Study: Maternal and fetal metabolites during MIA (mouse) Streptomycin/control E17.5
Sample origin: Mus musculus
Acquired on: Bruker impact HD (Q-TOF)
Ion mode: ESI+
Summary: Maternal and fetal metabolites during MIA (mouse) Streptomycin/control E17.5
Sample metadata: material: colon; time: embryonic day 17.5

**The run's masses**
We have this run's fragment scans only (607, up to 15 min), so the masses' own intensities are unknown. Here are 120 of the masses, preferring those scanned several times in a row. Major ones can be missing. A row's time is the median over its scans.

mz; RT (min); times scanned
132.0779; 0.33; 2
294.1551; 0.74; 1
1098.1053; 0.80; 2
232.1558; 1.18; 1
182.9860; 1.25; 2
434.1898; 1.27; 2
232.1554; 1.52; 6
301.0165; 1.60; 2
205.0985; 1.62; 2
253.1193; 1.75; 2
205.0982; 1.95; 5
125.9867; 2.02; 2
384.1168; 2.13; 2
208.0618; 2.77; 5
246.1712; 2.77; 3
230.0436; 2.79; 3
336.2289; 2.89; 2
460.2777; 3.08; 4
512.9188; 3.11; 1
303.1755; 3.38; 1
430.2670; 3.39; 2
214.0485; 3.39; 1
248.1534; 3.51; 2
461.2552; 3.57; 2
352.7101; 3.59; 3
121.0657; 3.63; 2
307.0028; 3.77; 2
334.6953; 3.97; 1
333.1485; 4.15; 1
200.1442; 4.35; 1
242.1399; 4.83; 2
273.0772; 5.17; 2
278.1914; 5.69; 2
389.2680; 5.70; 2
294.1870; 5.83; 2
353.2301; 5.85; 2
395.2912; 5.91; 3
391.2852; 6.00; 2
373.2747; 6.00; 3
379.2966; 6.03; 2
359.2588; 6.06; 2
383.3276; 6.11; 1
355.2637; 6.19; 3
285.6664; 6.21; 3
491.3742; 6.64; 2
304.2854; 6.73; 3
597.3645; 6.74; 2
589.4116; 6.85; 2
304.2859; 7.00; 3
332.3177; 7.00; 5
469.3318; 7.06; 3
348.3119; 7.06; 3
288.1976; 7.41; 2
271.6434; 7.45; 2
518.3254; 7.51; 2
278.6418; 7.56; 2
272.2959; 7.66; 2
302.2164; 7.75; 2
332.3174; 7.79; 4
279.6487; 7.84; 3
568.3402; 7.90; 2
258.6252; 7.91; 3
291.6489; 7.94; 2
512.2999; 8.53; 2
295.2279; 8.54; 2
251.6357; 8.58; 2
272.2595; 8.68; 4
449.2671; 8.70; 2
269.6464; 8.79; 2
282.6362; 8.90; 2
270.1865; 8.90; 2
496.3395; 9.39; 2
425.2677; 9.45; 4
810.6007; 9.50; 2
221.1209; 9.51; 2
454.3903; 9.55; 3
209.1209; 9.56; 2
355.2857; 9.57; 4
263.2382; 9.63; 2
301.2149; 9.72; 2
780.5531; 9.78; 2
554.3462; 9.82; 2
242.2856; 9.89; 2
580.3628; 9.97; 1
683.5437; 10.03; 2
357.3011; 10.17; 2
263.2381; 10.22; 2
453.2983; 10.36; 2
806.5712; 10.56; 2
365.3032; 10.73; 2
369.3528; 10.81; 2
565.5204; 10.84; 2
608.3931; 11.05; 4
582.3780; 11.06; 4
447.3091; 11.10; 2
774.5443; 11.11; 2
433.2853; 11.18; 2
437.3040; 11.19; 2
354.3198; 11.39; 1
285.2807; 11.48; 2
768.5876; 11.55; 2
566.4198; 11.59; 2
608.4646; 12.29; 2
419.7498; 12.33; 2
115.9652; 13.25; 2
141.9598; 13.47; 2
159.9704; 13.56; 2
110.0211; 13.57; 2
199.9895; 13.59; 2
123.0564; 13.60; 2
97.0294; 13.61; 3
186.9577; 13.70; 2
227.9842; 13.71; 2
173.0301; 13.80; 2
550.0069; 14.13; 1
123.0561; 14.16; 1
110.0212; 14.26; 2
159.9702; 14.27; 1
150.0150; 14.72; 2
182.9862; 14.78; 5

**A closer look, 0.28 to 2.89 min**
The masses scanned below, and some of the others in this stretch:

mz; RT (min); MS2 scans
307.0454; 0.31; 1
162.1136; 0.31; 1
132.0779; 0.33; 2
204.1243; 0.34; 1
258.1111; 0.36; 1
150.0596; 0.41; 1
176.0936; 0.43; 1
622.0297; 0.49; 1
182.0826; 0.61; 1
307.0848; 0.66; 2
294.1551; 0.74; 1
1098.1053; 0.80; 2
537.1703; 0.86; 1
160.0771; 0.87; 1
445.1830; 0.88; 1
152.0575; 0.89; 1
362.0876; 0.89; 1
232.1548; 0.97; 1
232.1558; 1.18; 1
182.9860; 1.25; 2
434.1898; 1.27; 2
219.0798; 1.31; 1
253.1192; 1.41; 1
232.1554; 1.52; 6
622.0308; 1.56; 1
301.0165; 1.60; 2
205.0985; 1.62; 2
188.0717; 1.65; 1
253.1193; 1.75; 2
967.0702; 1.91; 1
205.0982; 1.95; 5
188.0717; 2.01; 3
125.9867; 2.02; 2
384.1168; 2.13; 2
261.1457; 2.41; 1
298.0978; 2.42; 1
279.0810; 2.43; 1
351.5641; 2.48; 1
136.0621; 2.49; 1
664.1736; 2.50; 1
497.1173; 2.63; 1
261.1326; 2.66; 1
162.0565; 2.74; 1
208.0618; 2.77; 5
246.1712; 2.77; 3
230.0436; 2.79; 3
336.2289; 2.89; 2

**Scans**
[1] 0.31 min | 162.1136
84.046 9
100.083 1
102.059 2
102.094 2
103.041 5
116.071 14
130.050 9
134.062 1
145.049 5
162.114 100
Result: Composition C7H16NO3+; not identified further. Confidence 0.99.
Assigned peaks:
84.046 C4H6NO+
103.041 C4H7O3+ loss of C3H9N
116.071 C5H10NO2+ loss of C2H6O
162.114 precursor

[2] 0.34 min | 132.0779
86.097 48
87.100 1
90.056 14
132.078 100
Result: Composition C4H10N3O2+; not identified further.

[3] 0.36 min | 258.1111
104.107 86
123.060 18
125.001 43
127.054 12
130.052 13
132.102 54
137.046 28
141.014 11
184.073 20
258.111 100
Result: Composition C8H21NO6P+; not identified further. Confidence 0.92. Likely class: Glycerophospholipids.
Assigned peaks:
104.107 C5H14NO+ loss of C3H7O5P
125.001 C2H6O4P+ loss of C6H15NO2
127.054 C3H12O3P+ loss of C5H9NO3
130.052 C5H8NO3+
132.102 C6H14NO2+ loss of C2H7O4P
258.111 precursor

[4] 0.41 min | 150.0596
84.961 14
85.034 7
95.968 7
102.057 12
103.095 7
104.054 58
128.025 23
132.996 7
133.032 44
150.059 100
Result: [M+H]+ of C5H11NO2S, probably Methionine, CSCCC(N)C(=O)O. This scan alone may not settle the call. Confidence 0.74.
Structure candidates for C5H11NO2S [M+H]+, most likely first:
Methionine, CSCCC(N)C(=O)O: 74%
none of these: 26%
Assigned peaks:
102.057 C4H8NO2+ loss of CH4S
104.054 C4H10NS+ loss of CH2O2
133.032 C5H9O2S+ loss of NH3
150.059 precursor

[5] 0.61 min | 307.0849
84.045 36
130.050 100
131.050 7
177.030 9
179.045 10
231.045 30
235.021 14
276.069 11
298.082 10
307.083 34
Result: Small ions: 84.045 C4H6NO+. Often a marker: 84.045 (glutamate or glutamine fragment); isomers are possible. Tentative formulas, best first: C15H16ClN2O3+, score 0.39. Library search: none.

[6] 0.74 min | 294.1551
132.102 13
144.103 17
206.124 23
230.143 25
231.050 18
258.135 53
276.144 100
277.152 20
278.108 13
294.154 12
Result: Ion C12H24NO7+, likely [M+H]+ of C12H23NO7; structure open. Confidence 0.79.
Assigned peaks:
132.102 C6H14NO2+ loss of C6H10O5
144.103 C7H14NO2+ loss of C5H10O5
258.135 C12H20NO5+ loss of 2 H2O
276.144 C12H22NO6+ loss of H2O
294.154 precursor

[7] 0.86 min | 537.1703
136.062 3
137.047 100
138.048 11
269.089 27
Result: Composition C20H25N8O10+; not identified further. Confidence 0.91. Likely class: Purine nucleosides.
Assigned peaks:
137.047 C5H5N4O+

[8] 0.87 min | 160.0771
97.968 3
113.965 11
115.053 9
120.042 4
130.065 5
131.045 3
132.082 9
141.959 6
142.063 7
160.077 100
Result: Mass differences fit CO to 132.082. Small ions: 132.082 C9H10N+. No formula scored well. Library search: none.

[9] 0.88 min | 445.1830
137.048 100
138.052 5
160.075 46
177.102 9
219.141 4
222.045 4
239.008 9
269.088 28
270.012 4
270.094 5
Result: Tentative formulas, best first: C19H29N2O10+, score 0.19. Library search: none.

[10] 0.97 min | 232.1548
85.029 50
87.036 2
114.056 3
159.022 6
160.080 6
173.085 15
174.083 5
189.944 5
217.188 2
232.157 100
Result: Composition C11H22NO4+; not identified further. Confidence 0.98.
Assigned peaks:
85.029 C4H5O2+ loss of C7H17NO2
114.056 C5H8NO2+ loss of C6H14O2
232.157 precursor

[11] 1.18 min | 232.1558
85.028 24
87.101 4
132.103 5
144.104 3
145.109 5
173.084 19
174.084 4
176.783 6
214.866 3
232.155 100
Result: acylcarnitine; CAR 4:0; C11H21NO4; [M+H]+. The spectrum gives chain length, not branching or attachment site.
Assigned peaks:
85.028 C4H5O2+ loss of C7H17NO2
132.103 C6H14NO2+ loss of C5H8O2
232.155 precursor

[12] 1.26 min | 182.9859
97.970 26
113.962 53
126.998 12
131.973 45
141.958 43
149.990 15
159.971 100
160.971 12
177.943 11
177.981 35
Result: Likely inorganic or metal-containing ion. Confidence 0.80.

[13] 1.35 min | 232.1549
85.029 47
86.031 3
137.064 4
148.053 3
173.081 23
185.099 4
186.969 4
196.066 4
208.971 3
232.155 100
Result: Composition C11H22NO4+; not identified further. Confidence 0.99.
Assigned peaks:
85.029 C4H5O2+ loss of C7H17NO2
232.155 precursor

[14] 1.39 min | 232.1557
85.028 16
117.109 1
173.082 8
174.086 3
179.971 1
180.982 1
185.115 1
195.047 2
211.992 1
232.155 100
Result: Composition C11H22NO4+; not identified further. Confidence 0.98.
Assigned peaks:
85.028 C4H5O2+ loss of C7H17NO2
173.082 C8H13O4+ loss of C3H9N
232.155 precursor

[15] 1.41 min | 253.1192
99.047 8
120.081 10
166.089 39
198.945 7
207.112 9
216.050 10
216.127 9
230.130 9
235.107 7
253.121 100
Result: Best ion formula, uncertain: C12H17N2O4+.

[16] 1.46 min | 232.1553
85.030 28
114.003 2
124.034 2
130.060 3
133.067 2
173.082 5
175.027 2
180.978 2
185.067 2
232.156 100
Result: Composition C11H22NO4+; not identified further. Confidence 0.91.
Assigned peaks:
85.030 C4H5O2+ loss of C7H17NO2
133.067 C9H9O+
173.082 C8H13O4+ loss of C3H9N
232.156 precursor

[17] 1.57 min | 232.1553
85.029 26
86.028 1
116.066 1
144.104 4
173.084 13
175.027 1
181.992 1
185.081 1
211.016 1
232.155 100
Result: CAR 4:0, C11H21NO4, [M+H]+ (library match). Branching and the place of the chain on the backbone are not determined. Belongs to acylcarnitine.
Assigned peaks:
85.029 C4H5O2+ loss of C7H17NO2
144.104 C7H14NO2+ loss of C4H8O2
232.155 precursor

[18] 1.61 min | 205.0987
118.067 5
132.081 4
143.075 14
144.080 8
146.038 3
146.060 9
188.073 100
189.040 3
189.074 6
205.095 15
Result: [M+H]+ of C11H12N2O2, probably Tryptophan, NC(Cc1c[nH]c2ccccc12)C(=O)O. Confidence 0.81. Likely class: Indoles and derivatives.
Structure candidates for C11H12N2O2 [M+H]+, most likely first:
Tryptophan, NC(Cc1c[nH]c2ccccc12)C(=O)O: 81%
none of these: 19%
Assigned peaks:
118.067 C8H8N+ from *c1c[nH]c2ccccc12
132.081 C9H10N+ from *Cc1c[nH]c2ccccc12
146.060 C9H8NO+ loss of C2H5NO
188.073 C11H10NO2+ loss of NH3

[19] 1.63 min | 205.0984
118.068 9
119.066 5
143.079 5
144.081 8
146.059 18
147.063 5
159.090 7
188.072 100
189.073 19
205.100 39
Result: [M+H]+ of C11H12N2O2, probably Tryptophan, NC(Cc1c[nH]c2ccccc12)C(=O)O. This scan alone may not settle the call. Confidence 0.71.
Structure candidates for C11H12N2O2 [M+H]+, most likely first:
Tryptophan, NC(Cc1c[nH]c2ccccc12)C(=O)O: 71%
none of these: 29%
Assigned peaks:
144.081 C10H10N+ loss of CH3NO2
188.072 C11H10NO2+ loss of NH3
205.100 precursor

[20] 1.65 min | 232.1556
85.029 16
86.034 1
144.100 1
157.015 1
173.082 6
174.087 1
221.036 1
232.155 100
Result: [M+H]+ of CAR 4:0, C11H21NO4; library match, given at the level the spectrum supports. Branching and the place of the chain on the backbone are not determined. Compound class: acylcarnitine.
Assigned peaks:
85.029 C4H5O2+ loss of C7H17NO2
173.082 C8H13O4+ loss of C3H9N
232.155 precursor

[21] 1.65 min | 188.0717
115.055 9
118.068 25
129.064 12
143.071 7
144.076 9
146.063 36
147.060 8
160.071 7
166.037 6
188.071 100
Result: Comes out with scan 18, and together they fit one molecule, C11H12N2O2, as [M+H]+ there and [M+H-NH3]+ here. That would make the ion C11H10NO2+.

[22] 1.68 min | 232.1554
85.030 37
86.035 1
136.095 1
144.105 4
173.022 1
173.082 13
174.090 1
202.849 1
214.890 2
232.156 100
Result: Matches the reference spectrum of CAR 4:0: C11H21NO4, ion [M+H]+. Class: acylcarnitine.
Assigned peaks:
85.030 C4H5O2+ loss of C7H17NO2
173.082 C8H13O4+ loss of C3H9N
232.156 precursor

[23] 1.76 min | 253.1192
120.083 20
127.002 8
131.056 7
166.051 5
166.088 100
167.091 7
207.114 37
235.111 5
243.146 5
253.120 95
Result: Ion C12H17N2O4+, likely [M+H]+ of C12H16N2O4; structure open. Confidence 0.98. Likely class: Carboxylic acids and derivatives.
Structure candidates for C12H16N2O4 [M+H]+, most likely first:
Ser-phe, NC(CO)C(=O)NC(Cc1ccccc1)C(=O)O: 13%
none of these: 87%
Assigned peaks:
166.051 C8H8NO3+ loss of C4H9NO
166.088 C9H12NO2+ loss of C3H5NO2
207.114 C11H15N2O2+ loss of CH2O2
235.111 C12H15N2O3+ loss of H2O
253.120 precursor

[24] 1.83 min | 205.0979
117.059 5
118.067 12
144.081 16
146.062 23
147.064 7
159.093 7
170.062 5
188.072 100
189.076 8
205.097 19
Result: [M+H]+ of C11H12N2O2. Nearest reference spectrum Tryptophan, NC(Cc1c[nH]c2ccccc12)C(=O)O; the fit is partial, so an isomer is as likely. The isomer O=C(O)CNCc1c[nH]c2ccccc12 fits about as well. (Indoles and derivatives).
Assigned peaks:
118.067 C8H8N+ loss of C3H5NO2
144.081 C10H10N+ loss of CH3NO2
146.062 C9H8NO+ loss of C2H5NO
159.093 C10H11N2+ loss of CH2O2
170.062 C11H8NO+ loss of H2O + NH3
188.072 C11H10NO2+ loss of NH3
205.097 precursor

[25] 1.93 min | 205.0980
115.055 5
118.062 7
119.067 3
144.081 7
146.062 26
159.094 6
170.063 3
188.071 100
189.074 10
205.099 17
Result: Level 2: Tryptophan | C11H12N2O2 | [M+H]+ | NC(Cc1c[nH]c2ccccc12)C(=O)O Ambiguous: O=C(O)CNCc1c[nH]c2ccccc12 fits too. Compound class: Indoles and derivatives.
Assigned peaks:
144.081 C10H10N+ loss of CH3NO2
146.062 C9H8NO+ loss of C2H5NO
159.094 C10H11N2+ loss of CH2O2
188.071 C11H10NO2+ loss of NH3
205.099 precursor

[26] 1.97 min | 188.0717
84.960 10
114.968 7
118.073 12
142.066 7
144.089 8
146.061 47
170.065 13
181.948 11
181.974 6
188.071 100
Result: Comes out with scan 25, and together they fit one molecule, C11H12N2O2, as [M+H]+ there and [M+H-NH3]+ here. The ion is then C11H10NO2+.

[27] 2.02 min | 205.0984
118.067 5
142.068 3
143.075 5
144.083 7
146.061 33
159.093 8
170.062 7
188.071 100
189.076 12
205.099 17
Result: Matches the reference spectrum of Tryptophan. Formula C11H12N2O2, ion [M+H]+, structure [nH]1cc(CC(N)C(=O)O)c2ccccc12. Could also be O=C(O)CNCc1c[nH]c2ccccc12. (Organoheterocyclic compounds / Indoles and derivatives).
Assigned peaks:
118.067 C8H8N+ loss of C3H5NO2
144.083 C10H10N+ loss of CH3NO2
146.061 C9H8NO+ loss of C2H5NO
159.093 C10H11N2+ loss of CH2O2
170.062 C11H8NO+ loss of H2O + NH3
188.071 C11H10NO2+ loss of NH3
205.099 precursor

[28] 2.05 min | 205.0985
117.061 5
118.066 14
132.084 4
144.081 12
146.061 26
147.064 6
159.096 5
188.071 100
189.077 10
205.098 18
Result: Tryptophan, C11H12N2O2, [M+H]+, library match (level 2). SMILES NC(Cc1c[nH]c2ccccc12)C(=O)O Ambiguous: O=C(O)CNCc1c[nH]c2ccccc12 fits too. Class: Organoheterocyclic compounds > Indoles and derivatives.
Assigned peaks:
118.066 C8H8N+ loss of C3H5NO2
144.081 C10H10N+ loss of CH3NO2
146.061 C9H8NO+ loss of C2H5NO
188.071 C11H10NO2+ loss of NH3
205.098 precursor

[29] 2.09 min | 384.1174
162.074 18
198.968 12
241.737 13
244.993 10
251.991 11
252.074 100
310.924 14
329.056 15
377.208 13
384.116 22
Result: [M+H]+ of C14H17N5O8; best candidate, uncertain: S-N6-succinyladenosine, O=C(O)CC(Nc1ncnc2c1ncn2C1OC(CO)C(O)C1O)C(=O)O. Confidence 0.61. Likely class: Purine nucleosides.
Structure candidates for C14H17N5O8 [M+H]+, most likely first:
S-N6-succinyladenosine, O=C(O)CC(Nc1ncnc2c1ncn2C1OC(CO)C(O)C1O)C(=O)O: 61%
none of these: 39%

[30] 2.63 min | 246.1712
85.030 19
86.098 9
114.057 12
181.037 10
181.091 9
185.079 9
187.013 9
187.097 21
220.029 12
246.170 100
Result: Composition C12H24NO4+; not identified further. This scan alone may not settle the call.

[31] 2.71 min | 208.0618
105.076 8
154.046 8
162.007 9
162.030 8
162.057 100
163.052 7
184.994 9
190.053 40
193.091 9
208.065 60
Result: Mass differences fit H2O to 190.053, CH2O2 to 162.057. No formula scored well. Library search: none.

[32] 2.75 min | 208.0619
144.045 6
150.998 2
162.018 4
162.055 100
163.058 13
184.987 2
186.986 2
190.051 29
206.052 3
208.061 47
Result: Mass differences fit H2O to 190.051. Tentative formulas, best first: C10H10NO4+, score 0.96. If right, neutral C10H9NO4, [M+H]+. Assuming C10H10NO4+: fragments: 190.051 C10H8NO3+, 162.055 C9H8NO2+, 144.045 C9H6NO+. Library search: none.

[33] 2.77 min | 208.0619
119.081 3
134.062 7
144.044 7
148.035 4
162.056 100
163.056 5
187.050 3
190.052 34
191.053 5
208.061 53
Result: Best ion formula, uncertain: C10H10NO4+. Another ion of the same compound would help confirm this. Confidence 0.59.
Assigned peaks:
144.044 C9H6NO+ loss of CH2O2 + H2O
162.056 C9H8NO2+ loss of CH2O2
190.052 C10H8NO3+ loss of H2O
208.061 precursor

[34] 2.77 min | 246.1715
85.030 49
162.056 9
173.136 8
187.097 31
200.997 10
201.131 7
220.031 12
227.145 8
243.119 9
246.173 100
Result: Composition C12H24NO4+; not identified further. This scan alone may not settle the call.

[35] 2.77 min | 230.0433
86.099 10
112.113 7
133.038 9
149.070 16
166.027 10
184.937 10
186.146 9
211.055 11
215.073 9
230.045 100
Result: Composition C10H9NNaO4+; not identified further. Another ion of the same compound would help confirm this.

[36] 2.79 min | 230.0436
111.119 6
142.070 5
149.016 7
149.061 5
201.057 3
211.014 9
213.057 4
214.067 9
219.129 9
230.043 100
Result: Composition C10H9NNaO4+; not identified further. Another ion of the same compound would help confirm this.

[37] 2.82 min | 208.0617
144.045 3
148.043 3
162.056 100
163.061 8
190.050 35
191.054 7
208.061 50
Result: Ion C10H10NO4+, likely [M+H]+ of C10H9NO4; structure open. Confidence 0.98.
Structure candidates for C10H9NO4 [M+H]+, most likely first:
2-(6-hydroxy-2-oxo-1,3-dihydroindol-3-yl)acetic acid, O=C(O)CC1C(=O)Nc2cc(O)ccc21: 8%
2-(7-hydroxy-2-oxo-1,3-dihydroindol-3-yl)acetic acid, O=C(O)CC1C(=O)Nc2c(O)cccc21: 7%
2-(5-hydroxy-2-oxo-1,3-dihydroindol-3-yl)acetic acid, O=C(O)CC1C(=O)Nc2ccc(O)cc21 (in silico): 5%
none of these: 80%
Assigned peaks:
162.056 C9H8NO2+ loss of CH2O2
190.050 C10H8NO3+ loss of H2O
208.061 precursor

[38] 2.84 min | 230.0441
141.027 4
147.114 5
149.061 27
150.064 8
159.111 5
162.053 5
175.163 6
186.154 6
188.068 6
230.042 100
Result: Comes out with scan 37, and the two masses fit one molecule, C10H9NO4, as [M+H]+ there and [M+Na]+ here. The ion is then C10H9NNaO4+.

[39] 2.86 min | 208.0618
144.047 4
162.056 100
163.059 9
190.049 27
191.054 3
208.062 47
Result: Best ion formula, uncertain: C10H10NO4+. This scan alone may not settle the call. Confidence 0.67.
Assigned peaks:
162.056 C9H8NO2+ loss of CH2O2
208.062 precursor

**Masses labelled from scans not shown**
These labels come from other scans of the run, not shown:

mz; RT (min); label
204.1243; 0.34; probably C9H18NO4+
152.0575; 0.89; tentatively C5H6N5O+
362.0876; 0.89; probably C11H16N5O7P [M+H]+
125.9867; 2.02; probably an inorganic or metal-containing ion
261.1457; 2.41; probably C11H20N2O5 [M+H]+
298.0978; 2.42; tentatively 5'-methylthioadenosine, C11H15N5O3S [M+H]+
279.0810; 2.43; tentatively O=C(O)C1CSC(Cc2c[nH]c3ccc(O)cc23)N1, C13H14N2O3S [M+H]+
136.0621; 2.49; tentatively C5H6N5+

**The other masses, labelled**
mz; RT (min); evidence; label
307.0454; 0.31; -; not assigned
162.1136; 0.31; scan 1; C7H16NO3+
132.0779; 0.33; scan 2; probably C4H10N3O2+
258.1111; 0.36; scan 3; C8H21NO6P+
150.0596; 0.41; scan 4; likely Methionine, C5H11NO2S [M+H]+
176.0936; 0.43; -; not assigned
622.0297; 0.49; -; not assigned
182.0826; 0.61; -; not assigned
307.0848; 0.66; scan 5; not assigned
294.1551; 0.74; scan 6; probably C12H23NO7 [M+H]+
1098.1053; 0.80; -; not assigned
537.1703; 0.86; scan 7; C20H25N8O10+
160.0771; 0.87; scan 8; not assigned
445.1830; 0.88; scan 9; not assigned
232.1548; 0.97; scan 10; C11H22NO4+
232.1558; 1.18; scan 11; CAR 4:0, C11H21NO4 [M+H]+
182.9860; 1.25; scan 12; probably an inorganic or metal-containing ion
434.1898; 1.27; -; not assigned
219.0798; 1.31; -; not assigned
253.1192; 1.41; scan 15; tentatively C12H17N2O4+
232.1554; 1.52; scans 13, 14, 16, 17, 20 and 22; putatively CAR 4:0, C11H21NO4 [M+H]+
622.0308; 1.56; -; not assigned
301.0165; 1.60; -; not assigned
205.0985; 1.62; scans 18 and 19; likely Tryptophan, C11H12N2O2 [M+H]+
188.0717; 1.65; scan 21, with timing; probably [M+H-NH3]+ of the molecule that gives 205.0985 (likely Tryptophan)
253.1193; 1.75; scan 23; probably C12H16N2O4 [M+H]+
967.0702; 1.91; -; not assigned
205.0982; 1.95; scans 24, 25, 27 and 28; putatively Tryptophan or an isomer, C11H12N2O2 [M+H]+
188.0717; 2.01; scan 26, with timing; probably [M+H-NH3]+ of the molecule that gives 205.0982 (putatively Tryptophan or an isomer)
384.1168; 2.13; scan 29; tentatively S-N6-succinyladenosine, C14H17N5O8 [M+H]+
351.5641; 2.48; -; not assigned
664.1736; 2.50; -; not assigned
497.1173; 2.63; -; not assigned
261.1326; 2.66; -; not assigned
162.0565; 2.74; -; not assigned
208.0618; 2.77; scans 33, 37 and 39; probably C10H9NO4 [M+H]+
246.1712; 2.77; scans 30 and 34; probably C12H24NO4+
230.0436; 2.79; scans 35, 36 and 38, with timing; probably [M+Na]+ of the molecule that gives 208.0618 (C10H9NO4)
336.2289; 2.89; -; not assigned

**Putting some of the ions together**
- At 1.62 min, 2 masses probably come from one molecule, likely Tryptophan (C11H12N2O2): 205.0985 [M+H]+ and 188.0717 [M+H-NH3]+.
- At 1.95 min, 2 masses probably come from one molecule, putatively Tryptophan or an isomer (C11H12N2O2): 205.0982 [M+H]+ and 188.0717 [M+H-NH3]+.
- At 2.77 min, 2 masses probably come from one molecule, C10H9NO4: 208.0618 [M+H]+ and 230.0436 [M+Na]+.